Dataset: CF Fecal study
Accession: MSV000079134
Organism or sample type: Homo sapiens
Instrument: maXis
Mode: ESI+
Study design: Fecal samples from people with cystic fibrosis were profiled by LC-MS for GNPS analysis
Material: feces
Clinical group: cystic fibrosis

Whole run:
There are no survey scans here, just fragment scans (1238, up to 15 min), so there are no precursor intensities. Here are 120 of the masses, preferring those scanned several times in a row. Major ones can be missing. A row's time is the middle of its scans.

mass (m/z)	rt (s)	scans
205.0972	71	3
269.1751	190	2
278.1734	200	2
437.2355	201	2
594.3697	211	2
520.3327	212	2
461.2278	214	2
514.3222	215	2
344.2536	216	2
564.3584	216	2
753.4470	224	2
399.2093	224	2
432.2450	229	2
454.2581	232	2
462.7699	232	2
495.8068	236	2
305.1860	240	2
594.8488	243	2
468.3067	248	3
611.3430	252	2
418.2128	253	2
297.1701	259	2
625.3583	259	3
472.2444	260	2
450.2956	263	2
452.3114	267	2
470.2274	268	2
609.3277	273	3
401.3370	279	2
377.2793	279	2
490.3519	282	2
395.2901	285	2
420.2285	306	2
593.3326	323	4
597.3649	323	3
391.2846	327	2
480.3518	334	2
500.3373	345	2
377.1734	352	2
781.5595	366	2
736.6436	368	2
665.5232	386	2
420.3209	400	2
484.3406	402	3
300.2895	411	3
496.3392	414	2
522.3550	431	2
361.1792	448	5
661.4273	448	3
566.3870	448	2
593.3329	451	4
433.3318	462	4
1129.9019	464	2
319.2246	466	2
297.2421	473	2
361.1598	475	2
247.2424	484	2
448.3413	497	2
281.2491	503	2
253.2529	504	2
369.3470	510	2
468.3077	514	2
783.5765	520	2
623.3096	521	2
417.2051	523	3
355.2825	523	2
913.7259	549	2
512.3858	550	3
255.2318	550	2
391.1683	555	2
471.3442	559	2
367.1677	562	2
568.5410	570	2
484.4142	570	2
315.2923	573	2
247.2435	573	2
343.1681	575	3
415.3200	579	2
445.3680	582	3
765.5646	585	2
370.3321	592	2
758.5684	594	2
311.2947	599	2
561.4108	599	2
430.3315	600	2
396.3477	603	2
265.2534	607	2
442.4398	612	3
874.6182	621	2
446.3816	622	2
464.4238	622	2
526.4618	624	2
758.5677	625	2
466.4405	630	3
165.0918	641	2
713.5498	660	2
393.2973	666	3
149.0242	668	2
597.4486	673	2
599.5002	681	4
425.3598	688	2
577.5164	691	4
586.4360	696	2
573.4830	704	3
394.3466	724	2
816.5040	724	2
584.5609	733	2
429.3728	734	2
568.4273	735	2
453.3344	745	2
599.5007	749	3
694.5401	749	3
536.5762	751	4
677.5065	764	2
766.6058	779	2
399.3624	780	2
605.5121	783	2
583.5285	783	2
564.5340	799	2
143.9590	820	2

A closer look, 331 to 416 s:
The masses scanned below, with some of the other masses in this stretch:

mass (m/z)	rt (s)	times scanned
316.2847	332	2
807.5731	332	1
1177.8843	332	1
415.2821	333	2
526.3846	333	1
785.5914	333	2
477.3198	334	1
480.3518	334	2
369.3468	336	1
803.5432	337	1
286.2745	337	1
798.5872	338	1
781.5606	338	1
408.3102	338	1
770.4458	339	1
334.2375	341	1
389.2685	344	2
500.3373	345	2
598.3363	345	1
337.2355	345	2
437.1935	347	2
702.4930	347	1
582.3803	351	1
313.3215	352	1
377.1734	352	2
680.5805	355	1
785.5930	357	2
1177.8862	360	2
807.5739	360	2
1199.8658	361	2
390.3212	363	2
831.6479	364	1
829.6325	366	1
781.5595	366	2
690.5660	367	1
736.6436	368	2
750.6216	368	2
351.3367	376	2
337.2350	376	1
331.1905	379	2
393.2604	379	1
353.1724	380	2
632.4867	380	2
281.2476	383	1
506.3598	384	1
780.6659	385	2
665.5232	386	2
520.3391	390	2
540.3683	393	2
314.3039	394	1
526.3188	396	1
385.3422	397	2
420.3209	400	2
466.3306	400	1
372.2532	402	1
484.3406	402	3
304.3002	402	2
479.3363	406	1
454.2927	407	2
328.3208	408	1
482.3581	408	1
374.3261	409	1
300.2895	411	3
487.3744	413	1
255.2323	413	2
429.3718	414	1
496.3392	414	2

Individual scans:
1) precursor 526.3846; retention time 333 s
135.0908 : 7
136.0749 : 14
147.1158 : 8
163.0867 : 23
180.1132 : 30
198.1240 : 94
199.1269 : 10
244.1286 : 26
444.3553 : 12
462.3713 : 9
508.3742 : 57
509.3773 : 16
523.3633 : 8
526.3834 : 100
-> Tentative composition C28H52N3O6+.
Peaks: 135.0908 C8H11N2+ | 136.0749 C8H10NO+ | 147.1158 C11H15+ | 163.0867 C9H11N2O+ | 180.1132 C9H14N3O+ | 198.1240 C9H16N3O2+ | 244.1286 C10H18N3O4+ | 462.3713 C27H48N3O3+ (CH2O2 + H2O lost) | 508.3742 C28H50N3O5+ (H2O lost) | 526.3834 precursor

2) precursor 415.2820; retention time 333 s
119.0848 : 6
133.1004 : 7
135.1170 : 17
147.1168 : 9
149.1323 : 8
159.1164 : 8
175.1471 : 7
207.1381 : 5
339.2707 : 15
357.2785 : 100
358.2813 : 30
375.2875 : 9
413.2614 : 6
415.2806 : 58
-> The ion is C24H40NaO4+. Likely class: Steroids and steroid derivatives.
Peaks: 119.0848 C9H11+ | 133.1004 C10H13+ | 135.1170 C10H15+ | 147.1168 C11H15+ | 149.1323 C11H17+ | 159.1164 C12H15+ | 175.1471 C13H19+ | 207.1381 C13H19O2+ | 357.2785 C24H37O2+ | 415.2806 precursor

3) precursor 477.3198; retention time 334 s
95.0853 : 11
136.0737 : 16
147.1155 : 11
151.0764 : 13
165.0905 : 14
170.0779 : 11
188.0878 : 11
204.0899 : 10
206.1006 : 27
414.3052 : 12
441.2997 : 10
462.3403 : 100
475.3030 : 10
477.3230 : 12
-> Losses from the precursor: 2 H2O to 441.2997. By mass alone: 95.0853 C7H11+.

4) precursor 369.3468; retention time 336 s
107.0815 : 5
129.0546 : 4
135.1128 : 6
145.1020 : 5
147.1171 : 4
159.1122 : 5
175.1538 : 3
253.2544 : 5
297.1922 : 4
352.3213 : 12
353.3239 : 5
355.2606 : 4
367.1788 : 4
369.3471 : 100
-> Tentative composition C22H45N2O2+.
Peaks: 107.0815 C3H11N2O2+ | 135.1128 C5H15N2O2+ | 145.1020 C11H13+ | 147.1171 C11H15+ | 159.1122 C7H15N2O2+ | 352.3213 C22H42NO2+ (NH3 lost) | 369.3471 precursor

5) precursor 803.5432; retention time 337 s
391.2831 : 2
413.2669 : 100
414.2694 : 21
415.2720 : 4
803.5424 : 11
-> The ion is C48H76NaO8+. Likely class: Steroids and steroid derivatives.

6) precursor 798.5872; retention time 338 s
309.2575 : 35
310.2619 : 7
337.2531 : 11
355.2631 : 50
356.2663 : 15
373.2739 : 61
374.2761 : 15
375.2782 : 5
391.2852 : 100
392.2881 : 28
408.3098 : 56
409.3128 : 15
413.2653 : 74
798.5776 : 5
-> The ion is C48H80NO8+. This ion alone may not settle the call.
Peaks: 309.2575 C23H33+ | 337.2531 C24H33O+ | 355.2631 C24H35O2+ | 373.2739 C24H37O3+ | 391.2852 C24H39O4+ | 408.3098 C24H42NO4+

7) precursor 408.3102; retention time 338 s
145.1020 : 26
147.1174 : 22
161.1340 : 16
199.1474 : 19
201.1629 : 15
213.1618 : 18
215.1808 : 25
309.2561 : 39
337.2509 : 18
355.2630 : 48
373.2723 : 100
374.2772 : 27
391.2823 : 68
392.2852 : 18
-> [M+NH4]+ of C24H38O4; probably 12-Ketolithocholic acid, CC(CCC(=O)O)C1CCC2C3CCC4CC(O)CCC4(C)C3CC(=O)C12C or a near isomer. Likely class: Steroids and steroid derivatives.
Peaks: 145.1020 C11H13+ | 147.1174 C11H15+ | 199.1474 C15H19+ | 201.1629 C15H21+ | 309.2561 C23H33+ | 337.2509 C24H33O+ | 355.2630 C24H35O2+ (2 H2O + NH3 lost) | 373.2723 C24H37O3+ (H2O + NH3 lost) | 391.2823 C24H39O4+ (NH3 lost)
Ranked candidates for C24H38O4 [M+NH4]+: 12-Ketolithocholic acid, CC(CCC(=O)O)C1CCC2C3CCC4CC(O)CCC4(C)C3CC(=O)C12C (46%) | 3a,7k-chenodeoxy-cholic-acid, CC(CCC(=O)O)C1CCC2C3C(=O)CC4CC(O)CCC4(C)C3CCC12C (7%) | 3beta-Hydroxy-11-oxo-5beta-cholan-24-oic Acid, CC(CCC(=O)O)C1CCC2C3CCC4CC(O)CCC4(C)C3C(=O)CC12C (4%) | CC(CCC(=O)O)C1CCC2C3CCC4CCCCC4(C)C3C(=O)C(O)C12C (3%) | not listed (40%)

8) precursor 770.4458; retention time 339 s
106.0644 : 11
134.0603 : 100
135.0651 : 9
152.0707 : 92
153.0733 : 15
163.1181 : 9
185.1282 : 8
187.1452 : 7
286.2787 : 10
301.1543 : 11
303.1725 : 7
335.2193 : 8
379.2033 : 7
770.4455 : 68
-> Tentative composition C43H64NO11+.
Peaks: 106.0644 C7H8N+ | 134.0603 C8H8NO+ | 152.0707 C8H10NO2+ | 303.1725 C22H23O+ | 379.2033 C28H27O+ | 770.4455 precursor
Ranked candidates for C43H63NO11 [M+H]+: CNc1ccccc1C(=O)OC1CC2(C)C(O)CC3(C)C4(C)CCC5C(C)(CO)C(OC6OCC(O)C(O)C6O)CCC5(C)C4CC4OC43C2CC1(C)C=O (45%) | not listed (55%)

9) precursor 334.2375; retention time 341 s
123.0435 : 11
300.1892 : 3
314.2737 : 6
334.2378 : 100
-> The ion is C20H32NO3+.
Peaks: 123.0435 C7H7O2+ | 334.2378 precursor

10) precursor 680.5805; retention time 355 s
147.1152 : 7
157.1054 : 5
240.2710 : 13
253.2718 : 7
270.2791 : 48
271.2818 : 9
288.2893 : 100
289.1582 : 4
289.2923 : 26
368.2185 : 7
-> Formula candidates: C41H78NO6+ 0.18.

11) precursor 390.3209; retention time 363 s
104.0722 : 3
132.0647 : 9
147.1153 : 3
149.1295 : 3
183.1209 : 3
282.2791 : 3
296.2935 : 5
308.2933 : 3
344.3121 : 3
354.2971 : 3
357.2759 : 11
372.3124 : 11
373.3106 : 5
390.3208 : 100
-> Tentative composition C21H44NO5+.

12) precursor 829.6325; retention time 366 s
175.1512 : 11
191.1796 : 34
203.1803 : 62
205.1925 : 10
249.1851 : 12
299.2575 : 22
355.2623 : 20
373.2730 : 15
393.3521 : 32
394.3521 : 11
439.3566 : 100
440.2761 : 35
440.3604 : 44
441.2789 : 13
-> Unknown.

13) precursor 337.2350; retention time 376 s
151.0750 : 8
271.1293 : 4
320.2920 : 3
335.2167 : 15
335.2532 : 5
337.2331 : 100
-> Tentative composition C18H34NaO4+. This scan alone may not settle the call.

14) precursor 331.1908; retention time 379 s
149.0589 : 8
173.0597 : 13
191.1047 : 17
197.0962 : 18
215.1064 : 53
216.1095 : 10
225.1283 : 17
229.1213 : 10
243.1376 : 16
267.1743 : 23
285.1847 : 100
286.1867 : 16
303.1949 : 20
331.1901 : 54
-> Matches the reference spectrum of carnosol. Formula C20H26O4, ion [M+H]+, structure CC(C)c1cc2c(c(O)c1O)C13CCCC(C)(C)C1CC2OC3=O. Class: Lipids and lipid-like molecules / Prenol lipids.
Peaks: 149.0589 C9H9O2+ | 173.0597 C11H9O2+ | 197.0962 C14H13O+ | 215.1064 C14H15O2+ | 225.1283 C16H17O+ | 229.1213 C15H17O2+ | 243.1376 C16H19O2+ (C4H8O2 lost) | 267.1743 C19H23O+ (CH2O2 + H2O lost) | 285.1847 C19H25O2+ (CH2O2 lost) | 303.1949 C19H27O3+ (CO lost) | 331.1901 precursor

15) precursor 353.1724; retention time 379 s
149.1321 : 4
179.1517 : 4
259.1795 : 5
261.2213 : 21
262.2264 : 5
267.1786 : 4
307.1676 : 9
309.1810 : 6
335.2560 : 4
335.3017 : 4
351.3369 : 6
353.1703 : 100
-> Comes out with scan 14, and together they fit one molecule, C20H26O4, as [M+H]+ there and [M+Na]+ here. The ion is then C20H26NaO4+.

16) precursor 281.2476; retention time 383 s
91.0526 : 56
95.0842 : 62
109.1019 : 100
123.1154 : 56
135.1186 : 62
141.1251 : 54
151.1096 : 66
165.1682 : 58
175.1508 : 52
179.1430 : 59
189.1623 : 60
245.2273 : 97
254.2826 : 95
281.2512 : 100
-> The ion at 141.1251 would be the monomer if this is a proton-bound dimer. Losses from the precursor: 2 H2O to 245.2273. By mass alone: 109.1019 C8H13+.

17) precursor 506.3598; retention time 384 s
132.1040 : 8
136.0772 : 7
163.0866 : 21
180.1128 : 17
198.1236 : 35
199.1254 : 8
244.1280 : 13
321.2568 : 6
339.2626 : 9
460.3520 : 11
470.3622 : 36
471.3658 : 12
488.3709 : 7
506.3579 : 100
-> Losses from the precursor: CH2O2 to 460.3520.

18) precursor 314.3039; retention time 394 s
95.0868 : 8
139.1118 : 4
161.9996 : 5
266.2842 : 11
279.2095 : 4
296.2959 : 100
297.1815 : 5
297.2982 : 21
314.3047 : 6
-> Likely formula C19H39NO2 ([M+H]+, ion C19H40NO2+).
Peaks: 139.1118 C9H15O+ | 266.2842 C18H36N+ (CH4O2 lost) | 296.2959 C19H38NO+ (H2O lost) | 314.3047 precursor

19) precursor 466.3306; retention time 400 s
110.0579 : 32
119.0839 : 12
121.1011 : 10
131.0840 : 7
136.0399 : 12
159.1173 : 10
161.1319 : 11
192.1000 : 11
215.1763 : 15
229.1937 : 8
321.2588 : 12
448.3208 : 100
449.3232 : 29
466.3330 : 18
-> Tentative composition C30H44NO3+. This ion alone may not settle the call.
Peaks: 121.1011 C9H13+ | 136.0399 C7H6NO2+ | 159.1173 C12H15+ | 161.1319 C12H17+ | 229.1937 C17H25+ | 321.2588 C24H33+ | 448.3208 C30H42NO2+ (H2O lost) | 466.3330 precursor

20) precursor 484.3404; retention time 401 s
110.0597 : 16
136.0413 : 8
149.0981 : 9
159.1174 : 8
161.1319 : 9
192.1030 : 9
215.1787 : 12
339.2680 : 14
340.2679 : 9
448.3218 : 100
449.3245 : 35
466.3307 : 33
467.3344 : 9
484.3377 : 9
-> Likely formula C30H45NO4 ([M+H]+, ion C30H46NO4+). Likely class: Steroids and steroid derivatives.
Peaks: 110.0597 C6H8NO+ | 159.1174 C12H15+ | 161.1319 C12H17+ | 215.1787 C16H23+ | 339.2680 C24H35O+ | 448.3218 C30H42NO2+ (2 H2O lost) | 466.3307 C30H44NO3+ (H2O lost) | 484.3377 precursor
Ranked candidates for C30H45NO4 [M+H]+: CC(CCC(=O)Nc1ccccc1O)C1CCC2C3CCC4CC(O)CCC4(C)C3CC(O)C12C (in silico) (10%) | not listed (90%)

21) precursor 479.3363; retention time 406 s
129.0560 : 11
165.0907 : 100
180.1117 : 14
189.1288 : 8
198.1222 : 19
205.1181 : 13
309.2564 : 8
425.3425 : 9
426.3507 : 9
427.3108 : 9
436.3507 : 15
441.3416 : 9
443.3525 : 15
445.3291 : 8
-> Tentative composition C28H47O6+.
Peaks: 165.0907 C10H13O2+

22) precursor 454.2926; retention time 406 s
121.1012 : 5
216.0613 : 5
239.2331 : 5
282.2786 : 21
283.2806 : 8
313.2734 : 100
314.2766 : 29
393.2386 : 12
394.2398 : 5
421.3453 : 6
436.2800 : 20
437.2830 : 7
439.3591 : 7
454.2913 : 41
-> Fragments are those of a lysophosphatidylethanolamine. Mass fits LPE 16:0, C21H44NO7P, as [M+H]+. Branching and the place of the chain on the backbone are not determined.
Peaks: 121.1012 C9H13+ | 282.2786 C18H36NO+ | 313.2734 C19H37O3+ | 393.2386 C19H38O6P+ (C2H7NO lost) | 436.2800 C21H43NO6P+ (H2O lost)

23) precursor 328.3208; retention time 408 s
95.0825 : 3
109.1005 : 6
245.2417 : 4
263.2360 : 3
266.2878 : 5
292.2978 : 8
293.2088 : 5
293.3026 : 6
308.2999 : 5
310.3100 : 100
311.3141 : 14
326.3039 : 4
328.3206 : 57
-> Likely formula C20H41NO2 ([M+H]+, ion C20H42NO2+).
Peaks: 109.1005 C8H13+ | 310.3100 C20H40NO+ (H2O lost) | 328.3206 precursor

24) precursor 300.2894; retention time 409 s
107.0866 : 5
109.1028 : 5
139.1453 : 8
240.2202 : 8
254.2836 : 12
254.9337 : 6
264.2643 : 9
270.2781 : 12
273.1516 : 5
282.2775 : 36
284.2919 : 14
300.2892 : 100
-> Likely formula C18H37NO2 ([M+H]+, ion C18H38NO2+).
Peaks: 254.2836 C17H36N+ (CH2O2 lost) | 270.2781 C17H36NO+ (CH2O lost) | 282.2775 C18H36NO+ (H2O lost) | 300.2892 precursor

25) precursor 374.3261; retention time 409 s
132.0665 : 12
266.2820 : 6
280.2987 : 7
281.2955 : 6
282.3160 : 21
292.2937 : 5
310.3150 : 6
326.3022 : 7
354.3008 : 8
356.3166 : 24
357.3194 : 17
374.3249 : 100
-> The ion is C21H44NO4+.

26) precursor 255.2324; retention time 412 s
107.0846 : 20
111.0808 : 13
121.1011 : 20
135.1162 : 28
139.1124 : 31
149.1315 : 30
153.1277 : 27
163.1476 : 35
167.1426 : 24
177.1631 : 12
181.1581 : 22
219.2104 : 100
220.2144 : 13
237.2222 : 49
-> The ion is C16H31O2+.
Peaks: 107.0846 C8H11+ | 111.0808 C7H11O+ | 121.1011 C9H13+ | 135.1162 C10H15+ | 139.1124 C9H15O+ | 153.1277 C10H17O+ | 167.1426 C11H19O+ (C5H12O lost) | 177.1631 C13H21+ | 181.1581 C12H21O+ (C4H10O lost) | 219.2104 C16H27+ (2 H2O lost) | 237.2222 C16H29O+ (H2O lost)

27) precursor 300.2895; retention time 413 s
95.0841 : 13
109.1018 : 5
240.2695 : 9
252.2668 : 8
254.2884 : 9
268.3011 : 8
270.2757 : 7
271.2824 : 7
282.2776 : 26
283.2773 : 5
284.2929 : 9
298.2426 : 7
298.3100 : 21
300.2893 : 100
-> Likely formula C18H37NO2 ([M+H]+, ion C18H38NO2+).

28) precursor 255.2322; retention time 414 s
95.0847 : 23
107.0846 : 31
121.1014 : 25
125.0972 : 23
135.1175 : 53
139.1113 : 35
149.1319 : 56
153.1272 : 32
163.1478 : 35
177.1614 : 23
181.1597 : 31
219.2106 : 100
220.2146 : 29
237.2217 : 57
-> The ion is C16H31O2+.
Peaks: 95.0847 C7H11+ | 107.0846 C8H11+ | 121.1014 C9H13+ | 135.1175 C10H15+ | 139.1113 C9H15O+ | 153.1272 C10H17O+ | 219.2106 C16H27+ (2 H2O lost) | 237.2217 C16H29O+ (H2O lost)

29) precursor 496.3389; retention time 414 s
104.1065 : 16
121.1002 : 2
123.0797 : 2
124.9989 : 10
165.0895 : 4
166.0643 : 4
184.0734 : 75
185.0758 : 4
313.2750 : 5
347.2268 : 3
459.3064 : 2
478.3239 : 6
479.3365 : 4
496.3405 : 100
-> lysophosphatidylcholine; LPC 16:0; C24H50NO7P; [M+H]+.
Peaks: 104.1065 C5H14NO+ | 124.9989 C2H6O4P+ | 166.0643 C12H8N+ | 184.0734 C5H15NO4P+ | 313.2750 C19H37O3+ | 496.3405 precursor

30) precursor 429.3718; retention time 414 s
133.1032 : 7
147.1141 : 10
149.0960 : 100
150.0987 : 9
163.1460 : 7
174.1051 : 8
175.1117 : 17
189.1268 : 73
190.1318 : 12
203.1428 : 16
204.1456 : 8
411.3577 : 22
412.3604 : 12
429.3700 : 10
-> Formula candidates: C29H49O2+ 0.78. Under C29H49O2+: peaks explained: 203.1428 C14H19O+, 189.1268 C13H17O+, 175.1117 C12H15O+, 149.0960 C10H13O+.

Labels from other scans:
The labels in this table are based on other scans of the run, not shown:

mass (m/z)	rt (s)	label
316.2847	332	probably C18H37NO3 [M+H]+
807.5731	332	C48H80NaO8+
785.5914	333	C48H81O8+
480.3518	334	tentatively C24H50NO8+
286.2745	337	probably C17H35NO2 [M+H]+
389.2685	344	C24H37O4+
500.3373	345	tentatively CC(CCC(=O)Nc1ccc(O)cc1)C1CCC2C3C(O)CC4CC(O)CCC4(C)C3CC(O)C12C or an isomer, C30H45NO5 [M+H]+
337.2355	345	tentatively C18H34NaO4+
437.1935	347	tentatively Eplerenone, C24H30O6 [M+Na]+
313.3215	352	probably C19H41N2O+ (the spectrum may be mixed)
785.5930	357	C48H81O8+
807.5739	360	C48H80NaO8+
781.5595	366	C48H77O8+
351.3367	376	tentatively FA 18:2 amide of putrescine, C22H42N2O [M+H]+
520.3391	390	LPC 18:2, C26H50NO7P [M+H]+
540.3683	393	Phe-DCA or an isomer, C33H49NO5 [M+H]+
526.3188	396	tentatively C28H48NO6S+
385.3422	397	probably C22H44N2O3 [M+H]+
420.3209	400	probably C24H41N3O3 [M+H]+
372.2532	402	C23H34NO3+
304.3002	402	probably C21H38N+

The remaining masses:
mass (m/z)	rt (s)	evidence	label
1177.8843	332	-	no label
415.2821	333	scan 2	C24H40NaO4+
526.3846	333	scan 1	tentatively C28H52N3O6+
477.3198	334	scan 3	no label
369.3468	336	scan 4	tentatively C22H45N2O2+
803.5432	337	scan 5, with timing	probably [2M+Na]+ of the molecule that gives 408.3102 (likely 12-Ketolithocholic acid or an isomer)
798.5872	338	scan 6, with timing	probably [2M+NH4]+ of the molecule that gives 408.3102 (likely 12-Ketolithocholic acid or an isomer)
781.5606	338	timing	probably [2M+H]+ of the molecule that gives 408.3102 (likely 12-Ketolithocholic acid or an isomer)
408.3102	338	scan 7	likely 12-Ketolithocholic acid or an isomer, C24H38O4 [M+NH4]+
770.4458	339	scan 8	tentatively C43H64NO11+
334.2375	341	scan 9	C20H32NO3+
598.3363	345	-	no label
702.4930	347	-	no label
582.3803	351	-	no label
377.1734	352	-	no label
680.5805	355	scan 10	no label
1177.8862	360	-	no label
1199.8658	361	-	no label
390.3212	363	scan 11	tentatively C21H44NO5+
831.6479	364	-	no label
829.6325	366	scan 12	no label
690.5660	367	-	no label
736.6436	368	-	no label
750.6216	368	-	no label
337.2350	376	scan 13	tentatively C18H34NaO4+
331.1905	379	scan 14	putatively carnosol, C20H26O4 [M+H]+
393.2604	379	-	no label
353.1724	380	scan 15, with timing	probably [M+Na]+ of the molecule that gives 331.1905 (putatively carnosol)
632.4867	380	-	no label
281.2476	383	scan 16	no label
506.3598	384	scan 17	no label
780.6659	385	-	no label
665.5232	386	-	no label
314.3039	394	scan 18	probably C19H39NO2 [M+H]+
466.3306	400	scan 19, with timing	probably [M+H-H2O]+ of the molecule that gives 484.3406 (C30H45NO4)
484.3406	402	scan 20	probably C30H45NO4 [M+H]+
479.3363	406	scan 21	tentatively C28H47O6+
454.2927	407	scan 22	LPE 16:0, C21H44NO7P [M+H]+
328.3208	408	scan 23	probably C20H41NO2 [M+H]+
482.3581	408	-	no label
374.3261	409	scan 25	probably C21H44NO4+
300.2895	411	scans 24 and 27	probably C18H37NO2 [M+H]+
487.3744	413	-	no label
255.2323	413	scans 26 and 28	C16H31O2+
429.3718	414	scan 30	no label
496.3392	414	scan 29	LPC 16:0, C24H50NO7P [M+H]+

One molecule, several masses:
- At 338 s, 4 masses probably come from one molecule, likely 12-Ketolithocholic acid or an isomer (C24H38O4): 408.3102 [M+NH4]+, 781.5606 [2M+H]+, 803.5432 [2M+Na]+ and 798.5872 [2M+NH4]+.
- At 379 s, 2 masses probably come from one molecule, putatively carnosol (C20H26O4): 331.1905 [M+H]+ and 353.1724 [M+Na]+.
- At 402 s, 2 masses probably come from one molecule, C30H45NO4: 484.3406 [M+H]+ and 466.3306 [M+H-H2O]+.